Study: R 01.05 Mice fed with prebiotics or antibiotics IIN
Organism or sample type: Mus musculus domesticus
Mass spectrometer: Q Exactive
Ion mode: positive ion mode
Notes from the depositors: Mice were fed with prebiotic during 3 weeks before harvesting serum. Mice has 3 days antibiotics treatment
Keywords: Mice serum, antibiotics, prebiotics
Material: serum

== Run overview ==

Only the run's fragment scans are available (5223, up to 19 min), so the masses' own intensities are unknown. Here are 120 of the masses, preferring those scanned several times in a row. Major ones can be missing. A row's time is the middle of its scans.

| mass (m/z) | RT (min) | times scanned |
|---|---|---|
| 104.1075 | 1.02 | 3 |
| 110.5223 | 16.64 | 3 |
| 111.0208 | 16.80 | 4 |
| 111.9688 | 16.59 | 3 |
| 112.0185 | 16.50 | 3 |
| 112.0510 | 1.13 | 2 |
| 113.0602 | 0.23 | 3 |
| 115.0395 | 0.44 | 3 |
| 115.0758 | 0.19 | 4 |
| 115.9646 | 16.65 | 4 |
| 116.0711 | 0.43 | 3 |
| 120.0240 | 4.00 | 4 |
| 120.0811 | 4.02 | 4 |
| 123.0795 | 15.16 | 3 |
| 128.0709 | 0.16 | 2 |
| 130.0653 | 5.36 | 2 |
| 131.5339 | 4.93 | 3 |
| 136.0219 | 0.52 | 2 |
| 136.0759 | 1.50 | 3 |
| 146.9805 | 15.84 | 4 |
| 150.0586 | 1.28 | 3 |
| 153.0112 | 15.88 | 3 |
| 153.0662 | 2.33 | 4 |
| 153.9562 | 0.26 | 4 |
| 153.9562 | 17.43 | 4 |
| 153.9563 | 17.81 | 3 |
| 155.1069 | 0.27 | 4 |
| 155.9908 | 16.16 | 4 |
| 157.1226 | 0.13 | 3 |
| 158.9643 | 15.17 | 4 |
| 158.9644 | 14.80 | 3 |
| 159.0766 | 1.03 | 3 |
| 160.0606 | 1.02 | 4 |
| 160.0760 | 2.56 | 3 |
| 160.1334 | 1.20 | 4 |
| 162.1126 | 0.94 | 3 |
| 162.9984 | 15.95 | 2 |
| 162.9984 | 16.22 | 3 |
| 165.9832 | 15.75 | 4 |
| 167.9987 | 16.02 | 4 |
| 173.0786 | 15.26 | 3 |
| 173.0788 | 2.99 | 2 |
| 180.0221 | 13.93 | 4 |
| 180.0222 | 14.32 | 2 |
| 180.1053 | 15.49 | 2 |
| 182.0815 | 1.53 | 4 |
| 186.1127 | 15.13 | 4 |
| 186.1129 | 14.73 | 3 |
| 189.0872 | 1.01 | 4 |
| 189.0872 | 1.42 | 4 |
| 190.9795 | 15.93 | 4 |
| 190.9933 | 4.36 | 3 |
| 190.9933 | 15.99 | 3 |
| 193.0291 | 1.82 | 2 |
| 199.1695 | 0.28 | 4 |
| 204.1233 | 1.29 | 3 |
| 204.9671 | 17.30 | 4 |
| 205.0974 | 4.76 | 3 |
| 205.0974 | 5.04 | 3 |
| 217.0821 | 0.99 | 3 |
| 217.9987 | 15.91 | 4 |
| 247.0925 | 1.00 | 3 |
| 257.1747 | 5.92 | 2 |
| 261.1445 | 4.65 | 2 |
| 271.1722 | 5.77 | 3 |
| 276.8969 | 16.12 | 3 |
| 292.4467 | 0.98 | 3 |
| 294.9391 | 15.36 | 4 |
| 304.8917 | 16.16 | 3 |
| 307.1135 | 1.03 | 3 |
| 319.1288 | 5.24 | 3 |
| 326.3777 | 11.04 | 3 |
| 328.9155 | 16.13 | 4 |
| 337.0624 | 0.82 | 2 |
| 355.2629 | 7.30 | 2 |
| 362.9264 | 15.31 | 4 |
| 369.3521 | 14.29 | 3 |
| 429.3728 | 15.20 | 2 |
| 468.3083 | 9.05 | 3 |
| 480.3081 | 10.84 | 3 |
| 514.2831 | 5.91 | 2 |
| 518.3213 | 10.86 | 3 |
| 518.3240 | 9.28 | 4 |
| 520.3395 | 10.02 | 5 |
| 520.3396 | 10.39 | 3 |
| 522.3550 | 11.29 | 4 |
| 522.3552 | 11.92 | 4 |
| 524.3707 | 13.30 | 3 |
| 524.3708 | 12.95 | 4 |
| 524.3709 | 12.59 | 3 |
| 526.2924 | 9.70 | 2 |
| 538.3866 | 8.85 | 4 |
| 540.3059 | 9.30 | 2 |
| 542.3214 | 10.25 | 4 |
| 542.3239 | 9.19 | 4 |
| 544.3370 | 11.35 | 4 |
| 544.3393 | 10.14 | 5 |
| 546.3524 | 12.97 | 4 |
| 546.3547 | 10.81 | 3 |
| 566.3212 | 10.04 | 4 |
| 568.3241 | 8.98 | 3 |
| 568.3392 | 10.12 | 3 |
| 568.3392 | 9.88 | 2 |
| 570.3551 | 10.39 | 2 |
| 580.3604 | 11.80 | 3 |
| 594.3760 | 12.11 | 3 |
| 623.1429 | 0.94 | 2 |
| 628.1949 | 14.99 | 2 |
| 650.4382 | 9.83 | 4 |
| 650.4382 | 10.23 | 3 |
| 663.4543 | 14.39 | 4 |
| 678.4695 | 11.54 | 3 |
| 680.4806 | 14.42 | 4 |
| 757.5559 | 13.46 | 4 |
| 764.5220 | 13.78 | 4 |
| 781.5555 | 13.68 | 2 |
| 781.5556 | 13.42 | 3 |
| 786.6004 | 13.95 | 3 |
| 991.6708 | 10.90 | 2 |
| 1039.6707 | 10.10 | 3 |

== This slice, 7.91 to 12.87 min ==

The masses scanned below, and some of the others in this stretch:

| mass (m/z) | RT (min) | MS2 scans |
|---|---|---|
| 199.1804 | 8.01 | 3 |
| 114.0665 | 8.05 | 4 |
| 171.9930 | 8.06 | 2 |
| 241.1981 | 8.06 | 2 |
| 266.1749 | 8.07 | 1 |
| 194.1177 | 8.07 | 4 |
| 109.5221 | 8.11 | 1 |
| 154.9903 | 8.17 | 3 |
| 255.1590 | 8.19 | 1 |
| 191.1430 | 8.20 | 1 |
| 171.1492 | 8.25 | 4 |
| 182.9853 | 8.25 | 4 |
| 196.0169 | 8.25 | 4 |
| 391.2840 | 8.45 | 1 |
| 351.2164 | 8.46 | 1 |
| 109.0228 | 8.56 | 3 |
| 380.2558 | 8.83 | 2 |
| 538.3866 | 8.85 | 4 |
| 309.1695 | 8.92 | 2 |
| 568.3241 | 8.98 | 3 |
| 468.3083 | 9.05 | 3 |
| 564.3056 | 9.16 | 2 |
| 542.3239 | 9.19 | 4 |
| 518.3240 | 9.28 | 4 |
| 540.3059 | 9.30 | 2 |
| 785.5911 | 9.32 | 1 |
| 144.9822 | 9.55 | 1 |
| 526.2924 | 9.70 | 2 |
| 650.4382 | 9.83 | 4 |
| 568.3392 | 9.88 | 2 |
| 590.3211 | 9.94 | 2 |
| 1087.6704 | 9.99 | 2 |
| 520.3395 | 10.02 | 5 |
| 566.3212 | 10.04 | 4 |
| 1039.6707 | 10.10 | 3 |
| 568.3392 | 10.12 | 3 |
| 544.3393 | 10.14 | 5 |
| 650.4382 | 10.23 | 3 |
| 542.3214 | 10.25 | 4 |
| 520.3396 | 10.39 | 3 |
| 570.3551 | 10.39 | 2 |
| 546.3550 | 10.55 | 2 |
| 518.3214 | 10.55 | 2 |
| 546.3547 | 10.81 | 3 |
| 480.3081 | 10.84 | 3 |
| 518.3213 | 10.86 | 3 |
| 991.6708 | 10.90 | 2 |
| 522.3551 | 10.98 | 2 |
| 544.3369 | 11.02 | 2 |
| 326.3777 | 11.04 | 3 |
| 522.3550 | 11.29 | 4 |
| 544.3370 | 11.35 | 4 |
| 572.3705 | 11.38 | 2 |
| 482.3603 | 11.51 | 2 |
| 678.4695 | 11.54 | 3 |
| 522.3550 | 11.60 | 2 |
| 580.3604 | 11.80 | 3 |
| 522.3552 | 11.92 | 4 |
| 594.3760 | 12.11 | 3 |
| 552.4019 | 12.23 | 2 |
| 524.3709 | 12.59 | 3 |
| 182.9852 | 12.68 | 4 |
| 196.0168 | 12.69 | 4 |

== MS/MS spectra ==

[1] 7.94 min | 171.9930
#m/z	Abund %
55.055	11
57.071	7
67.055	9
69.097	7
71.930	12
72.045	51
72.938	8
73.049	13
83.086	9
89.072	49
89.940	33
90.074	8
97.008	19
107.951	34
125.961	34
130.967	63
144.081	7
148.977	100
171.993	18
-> Reads as inorganic or metal-containing ion. Confidence 0.80.

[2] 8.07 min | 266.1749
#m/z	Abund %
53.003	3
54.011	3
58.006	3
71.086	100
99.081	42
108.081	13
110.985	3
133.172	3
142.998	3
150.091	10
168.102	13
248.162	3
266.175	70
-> Ion formula C15H24NO3+; adduct and structure open. Confidence 0.99.
Fragment ions: 71.086: C5H11+ (loss of C10H13NO3); 99.081: C6H11O+ (loss of C9H13NO2); 108.081: C7H10N+ (loss of C8H14O3); 150.091: C9H12NO+ (loss of C6H12O2); 168.102: C9H14NO2+ (loss of C6H10O); 266.175: C15H24NO3+ (precursor)

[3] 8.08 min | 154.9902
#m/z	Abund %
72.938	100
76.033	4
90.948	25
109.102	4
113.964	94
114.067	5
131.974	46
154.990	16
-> Reads as inorganic or metal-containing ion. Confidence 0.80.

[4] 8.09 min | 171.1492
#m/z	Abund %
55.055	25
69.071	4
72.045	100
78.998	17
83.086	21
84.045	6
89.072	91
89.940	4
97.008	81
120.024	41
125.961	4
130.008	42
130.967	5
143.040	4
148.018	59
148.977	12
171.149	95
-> C9H19N2O+; most likely C9H18N2O as [M+H]+. No structure assigned.

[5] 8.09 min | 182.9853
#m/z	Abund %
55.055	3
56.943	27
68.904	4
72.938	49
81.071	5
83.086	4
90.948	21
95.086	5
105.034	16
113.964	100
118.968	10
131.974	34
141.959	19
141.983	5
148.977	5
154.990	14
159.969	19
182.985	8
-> Reads as inorganic or metal-containing ion. Confidence 0.80.

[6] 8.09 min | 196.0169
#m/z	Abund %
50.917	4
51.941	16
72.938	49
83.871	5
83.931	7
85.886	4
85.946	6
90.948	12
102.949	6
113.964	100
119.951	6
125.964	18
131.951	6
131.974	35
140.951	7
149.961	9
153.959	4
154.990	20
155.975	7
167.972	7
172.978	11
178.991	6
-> Reads as inorganic or metal-containing ion. Confidence 0.80.

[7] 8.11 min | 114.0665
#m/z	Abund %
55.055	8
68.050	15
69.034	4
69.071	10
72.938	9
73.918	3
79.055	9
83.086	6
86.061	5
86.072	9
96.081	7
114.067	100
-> Ion formula C4H8N3O+; adduct and structure open.

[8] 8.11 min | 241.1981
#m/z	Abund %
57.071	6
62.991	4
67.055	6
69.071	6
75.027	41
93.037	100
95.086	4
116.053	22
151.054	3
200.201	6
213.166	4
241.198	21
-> Not annotated.

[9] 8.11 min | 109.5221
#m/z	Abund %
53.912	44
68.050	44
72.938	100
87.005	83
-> Reads as inorganic or metal-containing ion. A better scan would help confirm this. Confidence 0.78.

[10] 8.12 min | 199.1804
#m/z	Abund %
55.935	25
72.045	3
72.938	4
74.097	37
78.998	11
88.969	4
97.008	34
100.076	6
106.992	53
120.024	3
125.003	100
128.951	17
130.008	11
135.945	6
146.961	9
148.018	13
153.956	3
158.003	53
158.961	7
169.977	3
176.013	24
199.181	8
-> Ion formula probably C11H23N2O+. A better scan would help confirm this. Much of the strong signal is not assigned to this ion.

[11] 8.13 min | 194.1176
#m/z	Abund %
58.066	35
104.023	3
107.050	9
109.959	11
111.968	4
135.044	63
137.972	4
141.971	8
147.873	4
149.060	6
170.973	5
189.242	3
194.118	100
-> Tentatively (4-carboxyphenyl)methyl-trimethylazanium, C[N+](C)(C)Cc1ccc(C(=O)O)cc1 (C11H16NO2, [M]+). Confidence 0.55.
Candidates for C11H16NO2 [M]+, with the chance of each: 0.55 (4-carboxyphenyl)methyl-trimethylazanium, C[N+](C)(C)Cc1ccc(C(=O)O)cc1; 0.06 (3-carboxyphenyl)methyl-trimethylazanium, C[N+](C)(C)Cc1cccc(C(=O)O)c1; 0.39 other
Fragment ions: 58.066: C3H8N+ (loss of C8H8O2); 107.050: C7H7O+ (loss of C4H9NO); 135.044: C8H7O2+ (loss of C3H9N); 149.060: C9H9O2+ (loss of C2H7N); 194.118: C11H16NO2+ (precursor)

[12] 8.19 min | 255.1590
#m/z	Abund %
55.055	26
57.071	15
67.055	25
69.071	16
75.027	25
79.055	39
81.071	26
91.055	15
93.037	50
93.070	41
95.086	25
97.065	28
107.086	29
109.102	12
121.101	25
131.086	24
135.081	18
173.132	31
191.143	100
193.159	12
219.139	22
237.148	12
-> Ion formula probably C14H23O4+. Confidence 0.71.
Candidates for C14H22O4 [M+H]+, with the chance of each: 0.12 C=C1C(=O)OC(CCCCCCCC)C1C(=O)O; 0.88 other
Fragment ions: 55.055: C4H7+; 57.071: C4H9+ (loss of C10H14O4); 67.055: C5H7+ (loss of C9H16O4); 69.071: C5H9+ (loss of C9H14O4); 79.055: C6H7+ (loss of C8H16O4); 81.071: C6H9+ (loss of C8H14O4); 91.055: C7H7+ (loss of C7H16O4); 93.070: C7H9+ (loss of C7H14O4); 95.086: C7H11+ (loss of C7H12O4); 97.065: C6H9O+ (loss of C8H14O3); 107.086: C8H11+ (loss of C6H12O4); 109.102: C8H13+ (loss of C6H10O4); 121.101: C9H13+ (loss of C5H10O4); 131.086: C10H11+; 135.081: C9H11O+ (loss of C5H12O3); 173.132: C13H17+; 191.143: C13H19O+ (loss of CH2O2 + H2O); 193.159: C13H21O+ (loss of CH2O3); 219.139: C14H19O2+ (loss of 2 H2O); 237.148: C14H21O3+ (loss of H2O)

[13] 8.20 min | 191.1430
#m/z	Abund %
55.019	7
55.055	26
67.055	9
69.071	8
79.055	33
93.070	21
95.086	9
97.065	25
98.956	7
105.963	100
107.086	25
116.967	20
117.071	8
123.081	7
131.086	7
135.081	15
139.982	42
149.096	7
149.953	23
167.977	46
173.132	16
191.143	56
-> Ion formula probably C13H19O+. Much of the strong signal is not assigned to this ion.

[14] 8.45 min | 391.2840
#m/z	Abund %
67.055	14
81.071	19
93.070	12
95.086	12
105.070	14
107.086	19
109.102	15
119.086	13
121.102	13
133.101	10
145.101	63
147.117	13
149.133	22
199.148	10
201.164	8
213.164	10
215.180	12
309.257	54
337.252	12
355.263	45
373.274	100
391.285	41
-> C24H39O4+; most likely C24H38O4 as [M+H]+. No structure assigned. Confidence 0.92. Likely class: Steroids and steroid derivatives.
Fragment ions: 67.055: C5H7+; 81.071: C6H9+; 93.070: C7H9+; 95.086: C7H11+; 105.070: C8H9+; 107.086: C8H11+; 109.102: C8H13+; 119.086: C9H11+; 121.102: C9H13+; 133.101: C10H13+; 145.101: C11H13+; 147.117: C11H15+; 149.133: C11H17+; 199.148: C15H19+ (loss of C9H20O4); 201.164: C15H21+ (loss of C9H18O4); 213.164: C16H21+ (loss of C8H18O4); 215.180: C16H23+ (loss of C8H16O4); 355.263: C24H35O2+ (loss of 2 H2O); 373.274: C24H37O3+ (loss of H2O); 391.285: C24H39O4+ (precursor)

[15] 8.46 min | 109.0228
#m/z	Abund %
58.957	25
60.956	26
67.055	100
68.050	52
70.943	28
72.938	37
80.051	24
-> Not annotated.

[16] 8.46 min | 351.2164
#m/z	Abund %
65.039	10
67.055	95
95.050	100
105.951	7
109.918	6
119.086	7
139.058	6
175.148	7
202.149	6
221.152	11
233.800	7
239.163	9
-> C20H31O5+; most likely C20H30O5 as [M+H]+. No structure assigned. Confidence 0.79.
Candidates, with the chance of each: 0.09 CC=CC=CC(=O)OC1(C)C(=O)OC(C(C)CC(C)=CC)C(C)C1O as [M+H]+; 0.05 Streptenol H, CC=CC=CC(=O)CC(O)CCOC(CCO)CC(=O)C=CC=CC as [M+H]+; 0.04 CC=CC=CC(=O)OC1C(C)C(C(C)CC(C)=CC)OC(=O)C1(C)O as [M+H]+; 0.03 Desacetylcolforsin, C=CC1(C)CC(=O)C2(O)C(C)(O1)C(O)C(O)C1C(C)(C)CCC(O)C12C as [M+H-H2O]+; 0.79 other
Fragment ions: 65.039: C5H5+; 67.055: C5H7+; 95.050: C6H7O+; 119.086: C9H11+; 175.148: C13H19+ (loss of C7H12O5)

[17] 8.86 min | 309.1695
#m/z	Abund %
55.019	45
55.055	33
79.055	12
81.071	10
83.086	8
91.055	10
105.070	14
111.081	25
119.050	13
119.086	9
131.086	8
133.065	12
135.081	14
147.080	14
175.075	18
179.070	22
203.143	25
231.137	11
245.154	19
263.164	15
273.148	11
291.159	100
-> Ion formula C17H25O5+; adduct and structure open. Confidence 0.98.
Fragment ions: 55.019: C3H3O+; 55.055: C4H7+; 79.055: C6H7+; 81.071: C6H9+; 83.086: C6H11+; 91.055: C7H7+; 105.070: C8H9+; 111.081: C7H11O+ (loss of C10H14O4); 119.050: C8H7O+ (loss of C9H18O4); 119.086: C9H11+ (loss of C8H14O5); 131.086: C10H11+ (loss of C7H14O5); 133.065: C9H9O+ (loss of C8H16O4); 135.081: C9H11O+ (loss of C8H14O4); 147.080: C10H11O+ (loss of C7H14O4); 175.075: C11H11O2+ (loss of C6H14O3); 179.070: C10H11O3+ (loss of C7H14O2); 203.143: C14H19O+ (loss of C3H6O4); 245.154: C16H21O2+ (loss of CH2O2 + H2O)

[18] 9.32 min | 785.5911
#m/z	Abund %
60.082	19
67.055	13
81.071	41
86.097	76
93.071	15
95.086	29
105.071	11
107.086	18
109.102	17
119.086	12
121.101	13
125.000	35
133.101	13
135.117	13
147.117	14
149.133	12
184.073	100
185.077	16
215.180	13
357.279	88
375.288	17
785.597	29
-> Unassigned.

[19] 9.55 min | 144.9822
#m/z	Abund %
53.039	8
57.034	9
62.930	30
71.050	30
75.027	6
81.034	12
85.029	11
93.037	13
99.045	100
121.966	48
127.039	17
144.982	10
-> Reads as inorganic or metal-containing ion. A better scan would help confirm this. Confidence 0.78.

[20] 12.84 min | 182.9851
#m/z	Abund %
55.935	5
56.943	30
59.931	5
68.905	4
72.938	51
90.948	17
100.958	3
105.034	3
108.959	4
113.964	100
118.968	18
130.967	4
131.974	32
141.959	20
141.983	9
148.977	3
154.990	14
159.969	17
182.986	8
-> Reads as inorganic or metal-containing ion. Confidence 0.80.

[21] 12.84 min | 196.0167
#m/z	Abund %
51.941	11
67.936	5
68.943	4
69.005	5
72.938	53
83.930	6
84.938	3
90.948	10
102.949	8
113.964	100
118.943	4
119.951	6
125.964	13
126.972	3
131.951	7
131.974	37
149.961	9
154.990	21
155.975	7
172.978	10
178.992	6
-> Reads as inorganic or metal-containing ion. Confidence 0.80.

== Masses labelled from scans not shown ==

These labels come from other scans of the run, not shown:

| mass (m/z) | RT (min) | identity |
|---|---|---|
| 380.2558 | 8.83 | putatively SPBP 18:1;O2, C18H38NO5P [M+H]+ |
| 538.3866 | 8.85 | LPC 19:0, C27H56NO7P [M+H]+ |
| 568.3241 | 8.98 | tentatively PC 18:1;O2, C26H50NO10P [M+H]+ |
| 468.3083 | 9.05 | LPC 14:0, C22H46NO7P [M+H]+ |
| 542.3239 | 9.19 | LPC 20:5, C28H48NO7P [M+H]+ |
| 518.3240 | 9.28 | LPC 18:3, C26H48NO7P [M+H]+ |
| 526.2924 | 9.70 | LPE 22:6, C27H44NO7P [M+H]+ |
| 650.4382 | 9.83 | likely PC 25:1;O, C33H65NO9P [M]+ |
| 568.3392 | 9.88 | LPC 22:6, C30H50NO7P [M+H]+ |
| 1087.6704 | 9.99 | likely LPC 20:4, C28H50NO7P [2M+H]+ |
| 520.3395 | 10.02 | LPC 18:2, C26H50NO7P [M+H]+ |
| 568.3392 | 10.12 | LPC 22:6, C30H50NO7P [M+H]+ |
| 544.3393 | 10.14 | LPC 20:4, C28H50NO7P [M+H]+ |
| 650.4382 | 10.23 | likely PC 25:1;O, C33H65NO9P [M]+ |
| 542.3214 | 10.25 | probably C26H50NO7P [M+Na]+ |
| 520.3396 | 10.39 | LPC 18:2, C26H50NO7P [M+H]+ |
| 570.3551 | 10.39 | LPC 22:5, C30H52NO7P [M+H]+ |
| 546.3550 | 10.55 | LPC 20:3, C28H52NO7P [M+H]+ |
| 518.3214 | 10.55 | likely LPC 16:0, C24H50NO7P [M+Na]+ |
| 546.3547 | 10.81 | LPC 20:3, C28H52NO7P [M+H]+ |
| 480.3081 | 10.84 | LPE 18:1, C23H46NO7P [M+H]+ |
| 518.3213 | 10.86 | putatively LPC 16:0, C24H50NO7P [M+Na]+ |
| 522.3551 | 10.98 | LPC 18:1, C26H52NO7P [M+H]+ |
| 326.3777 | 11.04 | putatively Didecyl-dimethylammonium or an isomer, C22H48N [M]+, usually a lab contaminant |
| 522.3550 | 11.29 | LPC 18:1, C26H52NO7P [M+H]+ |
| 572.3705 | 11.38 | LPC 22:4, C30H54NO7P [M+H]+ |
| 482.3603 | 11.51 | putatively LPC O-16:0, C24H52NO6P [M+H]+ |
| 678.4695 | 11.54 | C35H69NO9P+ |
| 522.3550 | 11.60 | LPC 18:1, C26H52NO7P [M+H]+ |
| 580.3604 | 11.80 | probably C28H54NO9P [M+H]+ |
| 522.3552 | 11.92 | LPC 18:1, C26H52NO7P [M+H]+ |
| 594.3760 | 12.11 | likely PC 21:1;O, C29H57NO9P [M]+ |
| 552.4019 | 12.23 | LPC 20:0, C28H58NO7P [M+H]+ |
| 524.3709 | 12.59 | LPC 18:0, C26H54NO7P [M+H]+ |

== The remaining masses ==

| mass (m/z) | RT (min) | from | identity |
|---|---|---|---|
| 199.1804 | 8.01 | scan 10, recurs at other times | tentatively C11H23N2O+ (the spectrum may be mixed) (perhaps background, or a peak's tail) |
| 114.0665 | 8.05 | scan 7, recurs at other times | probably C4H8N3O+ (perhaps background, or a peak's tail) |
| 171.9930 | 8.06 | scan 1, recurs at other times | probably an inorganic or metal-containing ion (perhaps background, or a peak's tail) |
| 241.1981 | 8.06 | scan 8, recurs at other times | unknown (perhaps background, or a peak's tail) |
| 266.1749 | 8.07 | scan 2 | C15H24NO3+ |
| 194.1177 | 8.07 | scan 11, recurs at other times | tentatively (4-carboxyphenyl)methyl-trimethylazanium, C11H16NO2 [M]+, usually a lab contaminant (perhaps background, or a peak's tail) |
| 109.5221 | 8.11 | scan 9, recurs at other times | probably an inorganic or metal-containing ion (perhaps background, or a peak's tail) |
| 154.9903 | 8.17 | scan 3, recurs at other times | probably an inorganic or metal-containing ion (perhaps background, or a peak's tail) |
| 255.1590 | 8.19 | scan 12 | tentatively C14H23O4+ |
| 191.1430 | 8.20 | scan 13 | tentatively C13H19O+ (the spectrum may be mixed) |
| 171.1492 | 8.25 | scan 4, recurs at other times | probably C9H18N2O [M+H]+ (perhaps background, or a peak's tail) |
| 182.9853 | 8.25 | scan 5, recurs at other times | probably an inorganic or metal-containing ion (perhaps background, or a peak's tail) |
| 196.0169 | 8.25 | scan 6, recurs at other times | probably an inorganic or metal-containing ion (perhaps background, or a peak's tail) |
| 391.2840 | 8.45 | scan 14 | probably C24H38O4 [M+H]+ |
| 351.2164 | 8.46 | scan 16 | probably C20H30O5 [M+H]+ |
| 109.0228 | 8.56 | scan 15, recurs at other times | unknown (perhaps background, or a peak's tail) |
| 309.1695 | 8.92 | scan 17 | C17H25O5+ |
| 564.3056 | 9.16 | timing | probably [M+Na]+ of the molecule that gives 542.3239 (LPC 20:5) |
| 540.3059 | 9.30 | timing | probably [M+Na]+ of the molecule that gives 518.3240 (LPC 18:3) |
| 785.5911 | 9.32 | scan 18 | unknown |
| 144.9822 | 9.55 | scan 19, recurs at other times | probably an inorganic or metal-containing ion (perhaps background, or a peak's tail) |
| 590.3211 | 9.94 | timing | probably [M+Na]+ of the molecule that gives 568.3392 (LPC 22:6) |
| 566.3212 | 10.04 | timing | probably [M+Na]+ of the molecule that gives 1087.6704 (likely LPC 20:4) |
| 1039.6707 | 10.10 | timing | probably [2M+H]+ of the molecule that gives 520.3395 (LPC 18:2) |
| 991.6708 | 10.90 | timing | probably [2M+H]+ of the molecule that gives 518.3213 (putatively LPC 16:0) |
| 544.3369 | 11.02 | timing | probably [M+Na]+ of the molecule that gives 522.3551 (LPC 18:1) |
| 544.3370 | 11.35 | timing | probably [M+Na]+ of the molecule that gives 522.3550 (LPC 18:1) |
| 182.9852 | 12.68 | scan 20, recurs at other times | probably an inorganic or metal-containing ion (perhaps background, or a peak's tail) |
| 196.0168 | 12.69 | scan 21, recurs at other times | probably an inorganic or metal-containing ion (perhaps background, or a peak's tail) |

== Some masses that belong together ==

- At 9.19 min, 2 masses probably come from one molecule, LPC 20:5 (C28H48NO7P): 542.3239 [M+H]+ and 564.3056 [M+Na]+.
- At 9.28 min, 2 masses probably come from one molecule, LPC 18:3 (C26H48NO7P): 518.3240 [M+H]+ and 540.3059 [M+Na]+.
- At 9.88 min, 2 masses probably come from one molecule, LPC 22:6 (C30H50NO7P): 568.3392 [M+H]+ and 590.3211 [M+Na]+.
- At 9.99 min, 2 masses probably come from one molecule, likely LPC 20:4 (C28H50NO7P): 1087.6704 [2M+H]+ and 566.3212 [M+Na]+.
- At 10.02 min, 2 masses probably come from one molecule, LPC 18:2 (C26H50NO7P): 520.3395 [M+H]+ and 1039.6707 [2M+H]+.
- At 10.86 min, 2 masses probably come from one molecule, putatively LPC 16:0 (C24H50NO7P): 518.3213 [M+Na]+ and 991.6708 [2M+H]+.
- At 10.98 min, 2 masses probably come from one molecule, LPC 18:1 (C26H52NO7P): 522.3551 [M+H]+ and 544.3369 [M+Na]+.
- At 11.29 min, 2 masses probably come from one molecule, LPC 18:1 (C26H52NO7P): 522.3550 [M+H]+ and 544.3370 [M+Na]+.